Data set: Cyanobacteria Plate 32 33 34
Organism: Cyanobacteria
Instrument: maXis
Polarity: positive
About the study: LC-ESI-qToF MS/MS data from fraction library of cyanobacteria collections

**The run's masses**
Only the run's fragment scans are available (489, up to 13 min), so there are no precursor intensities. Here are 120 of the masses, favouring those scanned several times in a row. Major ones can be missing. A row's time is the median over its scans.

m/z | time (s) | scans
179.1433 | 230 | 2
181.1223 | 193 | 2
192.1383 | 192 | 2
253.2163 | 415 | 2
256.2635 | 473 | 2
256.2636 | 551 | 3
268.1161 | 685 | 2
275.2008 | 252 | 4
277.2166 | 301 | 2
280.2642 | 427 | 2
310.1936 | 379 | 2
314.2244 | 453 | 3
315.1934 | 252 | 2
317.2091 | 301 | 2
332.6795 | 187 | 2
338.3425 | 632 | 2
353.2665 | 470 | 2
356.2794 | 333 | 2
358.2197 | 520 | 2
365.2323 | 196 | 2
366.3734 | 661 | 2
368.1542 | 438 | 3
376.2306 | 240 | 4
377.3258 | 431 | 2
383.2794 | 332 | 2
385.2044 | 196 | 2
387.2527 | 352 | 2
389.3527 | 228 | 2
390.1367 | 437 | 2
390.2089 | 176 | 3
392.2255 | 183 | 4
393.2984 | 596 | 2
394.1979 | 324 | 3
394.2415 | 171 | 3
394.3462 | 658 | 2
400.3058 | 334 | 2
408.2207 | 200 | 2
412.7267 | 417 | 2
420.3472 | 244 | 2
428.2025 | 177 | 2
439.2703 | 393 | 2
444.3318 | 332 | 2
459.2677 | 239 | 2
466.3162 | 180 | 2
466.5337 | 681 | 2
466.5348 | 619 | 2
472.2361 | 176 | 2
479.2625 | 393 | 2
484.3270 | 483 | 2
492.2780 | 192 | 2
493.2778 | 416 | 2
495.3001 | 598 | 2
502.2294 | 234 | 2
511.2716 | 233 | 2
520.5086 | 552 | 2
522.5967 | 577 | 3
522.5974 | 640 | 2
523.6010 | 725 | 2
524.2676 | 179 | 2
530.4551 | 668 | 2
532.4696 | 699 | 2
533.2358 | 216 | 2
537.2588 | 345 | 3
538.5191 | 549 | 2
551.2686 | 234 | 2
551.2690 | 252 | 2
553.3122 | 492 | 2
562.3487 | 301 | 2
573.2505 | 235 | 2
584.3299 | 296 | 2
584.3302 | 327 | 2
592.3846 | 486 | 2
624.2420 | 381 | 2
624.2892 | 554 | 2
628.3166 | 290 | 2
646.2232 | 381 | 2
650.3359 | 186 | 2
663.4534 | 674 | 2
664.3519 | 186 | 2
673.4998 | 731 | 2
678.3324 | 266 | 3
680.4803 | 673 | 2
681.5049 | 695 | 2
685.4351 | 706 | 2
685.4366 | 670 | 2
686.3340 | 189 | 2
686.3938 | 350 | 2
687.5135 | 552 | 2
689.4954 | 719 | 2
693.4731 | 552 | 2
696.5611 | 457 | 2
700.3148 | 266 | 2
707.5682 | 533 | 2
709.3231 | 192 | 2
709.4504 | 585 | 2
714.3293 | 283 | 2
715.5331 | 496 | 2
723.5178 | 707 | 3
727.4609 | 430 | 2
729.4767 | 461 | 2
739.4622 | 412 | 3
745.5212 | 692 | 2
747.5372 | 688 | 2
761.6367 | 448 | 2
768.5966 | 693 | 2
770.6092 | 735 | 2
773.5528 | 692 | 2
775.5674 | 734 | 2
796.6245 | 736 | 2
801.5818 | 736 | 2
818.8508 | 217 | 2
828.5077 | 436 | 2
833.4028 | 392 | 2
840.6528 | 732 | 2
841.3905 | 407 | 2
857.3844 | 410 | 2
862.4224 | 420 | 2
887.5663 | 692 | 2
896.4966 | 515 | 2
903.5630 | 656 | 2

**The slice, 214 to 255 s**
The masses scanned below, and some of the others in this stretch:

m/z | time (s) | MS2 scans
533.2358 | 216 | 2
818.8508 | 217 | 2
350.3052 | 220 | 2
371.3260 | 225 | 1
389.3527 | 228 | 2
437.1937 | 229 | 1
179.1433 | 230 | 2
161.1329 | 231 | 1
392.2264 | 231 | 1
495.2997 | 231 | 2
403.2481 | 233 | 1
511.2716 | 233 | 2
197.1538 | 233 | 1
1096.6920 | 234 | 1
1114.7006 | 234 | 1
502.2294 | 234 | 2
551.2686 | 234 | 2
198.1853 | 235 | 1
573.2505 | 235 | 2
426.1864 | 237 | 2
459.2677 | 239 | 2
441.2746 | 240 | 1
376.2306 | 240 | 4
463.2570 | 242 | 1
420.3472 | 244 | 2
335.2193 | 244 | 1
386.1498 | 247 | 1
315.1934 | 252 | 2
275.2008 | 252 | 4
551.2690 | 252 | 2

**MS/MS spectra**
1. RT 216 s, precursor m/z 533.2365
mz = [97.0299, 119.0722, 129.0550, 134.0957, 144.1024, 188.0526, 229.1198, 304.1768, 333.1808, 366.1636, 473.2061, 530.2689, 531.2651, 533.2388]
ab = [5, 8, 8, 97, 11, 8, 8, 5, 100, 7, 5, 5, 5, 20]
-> Ion formula probably C26H38NaO10+. This scan alone may not settle the call.

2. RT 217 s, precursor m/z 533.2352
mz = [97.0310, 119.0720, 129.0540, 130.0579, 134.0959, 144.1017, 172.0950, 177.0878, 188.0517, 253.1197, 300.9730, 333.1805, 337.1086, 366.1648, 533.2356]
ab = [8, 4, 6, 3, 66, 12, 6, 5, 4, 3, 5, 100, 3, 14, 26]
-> Ion formula probably C26H38NaO10+. This scan alone may not settle the call.
Annotated peaks: 129.0540 C6H9O3+; 177.0878 C9H14NaO2+; 333.1805 C21H26NaO2+; 533.2356 precursor

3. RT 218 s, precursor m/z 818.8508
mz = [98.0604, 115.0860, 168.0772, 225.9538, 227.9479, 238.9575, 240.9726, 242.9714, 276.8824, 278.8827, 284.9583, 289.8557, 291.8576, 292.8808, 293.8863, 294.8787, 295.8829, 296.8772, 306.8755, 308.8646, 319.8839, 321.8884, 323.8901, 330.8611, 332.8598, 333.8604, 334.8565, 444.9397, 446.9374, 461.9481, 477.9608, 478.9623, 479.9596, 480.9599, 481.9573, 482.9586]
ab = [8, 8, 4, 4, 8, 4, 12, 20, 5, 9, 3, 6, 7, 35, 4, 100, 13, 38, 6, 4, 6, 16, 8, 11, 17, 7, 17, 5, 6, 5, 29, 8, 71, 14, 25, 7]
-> Low-mass fragments fit 115.0860 C5H11N2O+, 98.0604 C5H8NO+.

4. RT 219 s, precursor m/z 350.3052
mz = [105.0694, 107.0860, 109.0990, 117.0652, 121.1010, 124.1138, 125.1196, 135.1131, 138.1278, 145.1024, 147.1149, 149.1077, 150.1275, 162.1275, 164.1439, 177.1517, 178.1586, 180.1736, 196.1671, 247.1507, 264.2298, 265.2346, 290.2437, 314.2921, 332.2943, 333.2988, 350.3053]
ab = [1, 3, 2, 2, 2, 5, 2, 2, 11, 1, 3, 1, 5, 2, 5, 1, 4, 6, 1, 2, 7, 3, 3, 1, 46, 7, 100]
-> Likely formula C22H39NO2 ([M+H]+, ion C22H40NO2+).
Annotated peaks: 107.0860 C8H11+; 121.1010 C9H13+; 138.1278 C9H16N+; 150.1275 C10H16N+; 164.1439 C11H18N+; 178.1586 C12H20N+; 180.1736 C12H22N+; 332.2943 C22H38NO+; 350.3053 precursor

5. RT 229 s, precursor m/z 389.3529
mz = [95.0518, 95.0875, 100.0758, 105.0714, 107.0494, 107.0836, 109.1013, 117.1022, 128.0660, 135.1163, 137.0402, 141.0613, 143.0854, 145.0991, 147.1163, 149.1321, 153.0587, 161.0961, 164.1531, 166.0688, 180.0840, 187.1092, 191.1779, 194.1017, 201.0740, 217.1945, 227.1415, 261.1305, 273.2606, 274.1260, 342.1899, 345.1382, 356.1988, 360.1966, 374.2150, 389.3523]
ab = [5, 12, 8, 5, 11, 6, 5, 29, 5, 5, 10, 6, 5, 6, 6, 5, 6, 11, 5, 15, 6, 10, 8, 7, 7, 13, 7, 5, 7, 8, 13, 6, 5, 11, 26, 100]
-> Ion formula probably C25H45N2O+.

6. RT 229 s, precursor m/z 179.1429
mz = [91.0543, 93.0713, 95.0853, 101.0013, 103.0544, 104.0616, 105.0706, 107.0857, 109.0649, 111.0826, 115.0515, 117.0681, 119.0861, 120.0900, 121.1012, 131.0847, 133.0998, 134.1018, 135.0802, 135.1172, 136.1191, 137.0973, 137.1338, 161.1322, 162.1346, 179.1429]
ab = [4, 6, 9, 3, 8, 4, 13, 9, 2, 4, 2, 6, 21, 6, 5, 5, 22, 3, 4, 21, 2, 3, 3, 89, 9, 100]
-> Composition C12H19O+; not identified further.
Annotated peaks: 91.0543 C7H7+; 95.0853 C7H11+; 105.0706 C8H9+; 107.0857 C8H11+; 119.0861 C9H11+; 121.1012 C9H13+; 131.0847 C10H11+; 135.0802 C9H11O+; 135.1172 C10H15+; 161.1322 C12H17+; 179.1429 precursor

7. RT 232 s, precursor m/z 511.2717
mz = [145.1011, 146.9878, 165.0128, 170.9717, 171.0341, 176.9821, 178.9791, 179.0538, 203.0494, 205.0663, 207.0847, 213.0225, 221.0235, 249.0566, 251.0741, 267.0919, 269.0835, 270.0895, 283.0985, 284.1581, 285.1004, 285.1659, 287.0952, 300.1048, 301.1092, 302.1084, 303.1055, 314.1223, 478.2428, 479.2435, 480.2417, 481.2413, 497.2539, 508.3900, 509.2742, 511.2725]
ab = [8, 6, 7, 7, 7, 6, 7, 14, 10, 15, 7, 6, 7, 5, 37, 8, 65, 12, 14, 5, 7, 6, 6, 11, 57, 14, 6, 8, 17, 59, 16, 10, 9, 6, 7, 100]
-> Mass differences fit CH4O to 479.2435. Low-mass fragments fit 145.1011 C11H13+.

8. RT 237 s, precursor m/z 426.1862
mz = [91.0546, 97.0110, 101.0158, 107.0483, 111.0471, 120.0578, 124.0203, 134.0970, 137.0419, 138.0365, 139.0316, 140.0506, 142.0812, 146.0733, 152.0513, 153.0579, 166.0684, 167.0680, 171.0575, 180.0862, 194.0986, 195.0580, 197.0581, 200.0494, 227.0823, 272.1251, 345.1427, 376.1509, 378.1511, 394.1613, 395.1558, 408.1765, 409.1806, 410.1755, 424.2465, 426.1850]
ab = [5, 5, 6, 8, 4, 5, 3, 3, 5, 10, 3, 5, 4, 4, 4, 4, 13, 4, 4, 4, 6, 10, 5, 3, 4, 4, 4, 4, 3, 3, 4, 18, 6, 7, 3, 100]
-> Mass differences fit H2O to 408.1765, CH4O to 394.1613. Low-mass fragments fit 134.0970 C9H12N+, 91.0546 C7H7+. Possible markers: 91.0546 (benzyl or tropylium). Ranked ion formulas (unconfirmed): C23H28N3O3S+ 0.18.

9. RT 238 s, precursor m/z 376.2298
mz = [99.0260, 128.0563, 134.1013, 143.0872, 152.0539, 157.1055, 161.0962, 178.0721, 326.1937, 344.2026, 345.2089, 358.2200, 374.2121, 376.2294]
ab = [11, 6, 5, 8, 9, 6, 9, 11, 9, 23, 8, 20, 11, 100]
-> Likely formula C22H33NO2S ([M+H]+, ion C22H34NO2S+). This scan alone may not settle the call.
Annotated peaks: 99.0260 C5H7S+; 157.1055 C9H17S+; 161.0962 C11H13O+; 326.1937 C21H28NS+; 344.2026 C21H30NOS+; 358.2200 C22H32NOS+; 376.2294 precursor

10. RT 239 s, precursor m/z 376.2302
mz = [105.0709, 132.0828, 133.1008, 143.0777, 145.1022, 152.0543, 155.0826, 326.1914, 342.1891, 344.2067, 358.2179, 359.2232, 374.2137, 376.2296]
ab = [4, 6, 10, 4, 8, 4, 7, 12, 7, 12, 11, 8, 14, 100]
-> Composition C22H34NO2S+; not identified further. This scan alone may not settle the call.

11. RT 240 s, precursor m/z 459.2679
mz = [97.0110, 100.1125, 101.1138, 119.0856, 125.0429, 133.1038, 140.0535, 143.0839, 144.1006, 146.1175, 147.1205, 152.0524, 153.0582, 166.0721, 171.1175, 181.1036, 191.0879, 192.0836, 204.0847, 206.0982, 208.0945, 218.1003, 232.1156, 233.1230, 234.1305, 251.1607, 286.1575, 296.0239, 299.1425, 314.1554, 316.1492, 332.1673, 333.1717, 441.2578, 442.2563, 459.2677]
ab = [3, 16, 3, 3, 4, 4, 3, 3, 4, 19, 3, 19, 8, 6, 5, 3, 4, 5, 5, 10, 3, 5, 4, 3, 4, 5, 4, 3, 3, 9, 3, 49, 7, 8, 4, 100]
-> Ion formula probably C26H39N2O3S+.
Annotated peaks: 97.0110 C5H5S+; 100.1125 C6H14N+; 119.0856 C9H11+; 125.0429 C7H9S+; 133.1038 C7H17S+; 140.0535 C7H10NS+; 146.1175 C7H16NO2+; 152.0524 C8H10NS+; 171.1175 C13H15+; 181.1036 C11H17S+; 191.0879 C12H15S+; 192.0836 C11H14NS+; 204.0847 C12H14NS+; 218.1003 C13H16NS+; 232.1156 C14H18NS+; 234.1305 C14H20NS+; 299.1425 C14H23N2O3S+; 314.1554 C19H24NOS+; 332.1673 C19H26NO2S+; 441.2578 C26H37N2O2S+; 459.2677 precursor

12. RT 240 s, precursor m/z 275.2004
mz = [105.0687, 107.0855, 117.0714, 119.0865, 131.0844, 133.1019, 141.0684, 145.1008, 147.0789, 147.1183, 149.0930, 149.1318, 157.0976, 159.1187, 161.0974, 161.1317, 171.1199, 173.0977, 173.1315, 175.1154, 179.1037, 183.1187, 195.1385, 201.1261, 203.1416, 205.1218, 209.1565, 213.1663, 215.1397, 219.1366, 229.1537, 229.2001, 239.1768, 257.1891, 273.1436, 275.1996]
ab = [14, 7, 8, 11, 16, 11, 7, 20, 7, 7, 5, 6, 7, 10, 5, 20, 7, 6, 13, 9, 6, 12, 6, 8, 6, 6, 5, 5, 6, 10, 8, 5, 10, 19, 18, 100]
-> Composition C18H27O2+; not identified further.

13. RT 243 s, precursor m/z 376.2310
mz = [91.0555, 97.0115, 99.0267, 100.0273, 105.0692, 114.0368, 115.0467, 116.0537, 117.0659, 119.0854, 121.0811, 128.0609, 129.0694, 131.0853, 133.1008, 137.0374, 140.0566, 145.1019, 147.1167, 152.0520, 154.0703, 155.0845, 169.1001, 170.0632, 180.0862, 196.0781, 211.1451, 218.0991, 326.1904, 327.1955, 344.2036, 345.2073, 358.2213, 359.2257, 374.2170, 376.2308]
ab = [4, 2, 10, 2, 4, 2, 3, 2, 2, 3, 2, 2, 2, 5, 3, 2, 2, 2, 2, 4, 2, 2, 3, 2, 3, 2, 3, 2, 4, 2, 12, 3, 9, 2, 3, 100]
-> Likely formula C22H33NO2S ([M+H]+, ion C22H34NO2S+).
Annotated peaks: 97.0115 C5H5S+; 99.0267 C5H7S+; 105.0692 C8H9+; 114.0368 C5H8NS+; 116.0537 C5H10NS+; 119.0854 C9H11+; 128.0609 C10H8+•; 129.0694 C10H9+; 131.0853 C10H11+; 133.1008 C10H13+; 145.1019 C11H13+; 147.1167 C11H15+; 152.0520 C8H10NS+; 155.0845 C12H11+; 169.1001 C13H13+; 170.0632 C8H12NOS+; 196.0781 C10H14NOS+; 218.0991 C13H16NS+; 344.2036 C21H30NOS+; 358.2213 C22H32NOS+; 376.2308 precursor

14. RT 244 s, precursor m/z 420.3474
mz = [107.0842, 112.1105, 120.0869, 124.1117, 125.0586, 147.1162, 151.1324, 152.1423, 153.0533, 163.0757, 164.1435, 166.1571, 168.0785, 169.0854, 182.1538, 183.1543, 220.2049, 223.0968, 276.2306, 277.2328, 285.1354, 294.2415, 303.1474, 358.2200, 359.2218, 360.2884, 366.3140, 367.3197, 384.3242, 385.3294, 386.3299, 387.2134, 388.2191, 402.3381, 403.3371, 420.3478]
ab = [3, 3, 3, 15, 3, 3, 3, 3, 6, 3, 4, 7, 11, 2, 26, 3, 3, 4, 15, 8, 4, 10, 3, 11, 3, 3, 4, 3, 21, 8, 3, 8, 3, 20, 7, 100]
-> Likely formula C26H45NO3 ([M+H]+, ion C26H46NO3+).
Annotated peaks: 124.1117 C8H14N+; 125.0586 C7H9O2+; 147.1162 C11H15+; 152.1423 C10H18N+; 163.0757 C10H11O2+; 164.1435 C11H18N+; 168.0785 C9H12O3+•; 169.0854 C9H13O3+; 182.1538 C11H20NO+; 220.2049 C15H26N+; 276.2306 C18H30NO+; 294.2415 C18H32NO2+; 360.2884 C23H38NO2+; 366.3140 C26H40N+; 367.3197 C23H43O3+; 384.3242 C26H42NO+; 402.3381 C26H44NO2+; 420.3478 precursor

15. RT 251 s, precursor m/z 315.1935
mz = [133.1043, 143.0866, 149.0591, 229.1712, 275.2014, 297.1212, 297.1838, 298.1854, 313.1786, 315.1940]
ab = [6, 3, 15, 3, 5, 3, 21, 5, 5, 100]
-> Ion formula probably C18H28NaO3+.
Structure candidates for C18H28O3 [M+Na]+, most likely first: 2-nonyl-3,4-dihydro-2H-chromene-4,7-diol, CCCCCCCCCC1CC(O)c2ccc(O)cc2O1, p=0.10; other, p=0.90
Annotated peaks: 149.0591 C9H9O2+; 275.2014 C18H27O2+; 297.1838 C18H26NaO2+; 315.1940 precursor

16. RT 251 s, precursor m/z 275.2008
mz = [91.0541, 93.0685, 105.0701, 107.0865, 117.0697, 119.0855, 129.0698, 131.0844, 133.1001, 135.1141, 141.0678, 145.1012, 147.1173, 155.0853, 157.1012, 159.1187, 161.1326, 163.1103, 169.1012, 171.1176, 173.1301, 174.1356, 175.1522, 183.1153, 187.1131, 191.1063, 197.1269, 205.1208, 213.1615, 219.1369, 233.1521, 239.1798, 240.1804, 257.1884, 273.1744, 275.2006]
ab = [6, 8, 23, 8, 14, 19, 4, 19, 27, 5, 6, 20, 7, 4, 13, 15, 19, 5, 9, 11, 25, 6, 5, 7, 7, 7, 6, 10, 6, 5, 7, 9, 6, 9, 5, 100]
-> Composition C18H27O2+; not identified further. Likely class: Fatty Acyls.
Annotated peaks: 91.0541 C7H7+; 105.0701 C8H9+; 107.0865 C8H11+; 117.0697 C9H9+; 119.0855 C9H11+; 129.0698 C10H9+; 131.0844 C10H11+; 133.1001 C10H13+; 145.1012 C11H13+; 147.1173 C11H15+; 157.1012 C12H13+; 161.1326 C12H17+; 171.1176 C13H15+; 191.1063 C12H15O2+; 205.1208 C13H17O2+; 219.1369 C14H19O2+; 233.1521 C15H21O2+; 239.1798 C18H23+; 257.1884 C18H25O+; 275.2006 precursor

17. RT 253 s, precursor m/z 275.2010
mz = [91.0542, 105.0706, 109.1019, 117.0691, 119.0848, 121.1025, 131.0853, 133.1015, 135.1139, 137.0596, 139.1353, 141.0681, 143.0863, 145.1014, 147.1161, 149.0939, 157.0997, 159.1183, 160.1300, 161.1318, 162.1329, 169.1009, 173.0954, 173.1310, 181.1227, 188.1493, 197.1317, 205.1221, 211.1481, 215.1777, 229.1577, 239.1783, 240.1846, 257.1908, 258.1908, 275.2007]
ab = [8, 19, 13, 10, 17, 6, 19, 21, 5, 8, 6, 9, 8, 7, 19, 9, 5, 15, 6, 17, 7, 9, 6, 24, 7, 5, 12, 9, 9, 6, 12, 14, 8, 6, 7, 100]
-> Composition C18H27O2+; not identified further.
Annotated peaks: 91.0542 C7H7+; 105.0706 C8H9+; 109.1019 C8H13+; 117.0691 C9H9+; 119.0848 C9H11+; 131.0853 C10H11+; 133.1015 C10H13+; 137.0596 C8H9O2+; 143.0863 C11H11+; 145.1014 C11H13+; 147.1161 C11H15+; 161.1318 C12H17+; 173.0954 C12H13O+; 181.1227 C11H17O2+; 197.1317 C15H17+; 205.1221 C13H17O2+; 211.1481 C16H19+; 229.1577 C16H21O+; 239.1783 C18H23+; 257.1908 C18H25O+; 275.2007 precursor

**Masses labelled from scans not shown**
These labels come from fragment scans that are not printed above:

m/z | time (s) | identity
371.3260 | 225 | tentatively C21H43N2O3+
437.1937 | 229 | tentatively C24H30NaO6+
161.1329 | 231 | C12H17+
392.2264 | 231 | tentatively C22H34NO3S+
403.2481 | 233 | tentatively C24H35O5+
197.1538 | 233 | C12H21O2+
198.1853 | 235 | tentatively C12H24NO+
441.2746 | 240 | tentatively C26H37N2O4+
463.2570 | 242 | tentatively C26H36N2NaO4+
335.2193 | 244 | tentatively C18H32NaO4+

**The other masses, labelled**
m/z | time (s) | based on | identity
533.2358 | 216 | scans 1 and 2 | tentatively C26H38NaO10+
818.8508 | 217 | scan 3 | not assigned
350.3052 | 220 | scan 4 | probably C22H39NO2 [M+H]+
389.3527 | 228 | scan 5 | tentatively C25H45N2O+
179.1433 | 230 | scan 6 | C12H19O+
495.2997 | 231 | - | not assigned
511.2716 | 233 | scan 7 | not assigned
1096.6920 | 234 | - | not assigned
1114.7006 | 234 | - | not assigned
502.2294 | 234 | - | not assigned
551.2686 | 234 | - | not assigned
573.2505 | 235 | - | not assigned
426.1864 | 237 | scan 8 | not assigned
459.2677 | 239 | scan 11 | tentatively C26H39N2O3S+
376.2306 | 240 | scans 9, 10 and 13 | probably C22H33NO2S [M+H]+
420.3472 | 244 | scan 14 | probably C26H45NO3 [M+H]+
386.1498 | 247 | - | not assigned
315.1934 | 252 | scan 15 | tentatively C18H28NaO3+
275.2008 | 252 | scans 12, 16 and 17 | probably C18H27O2+
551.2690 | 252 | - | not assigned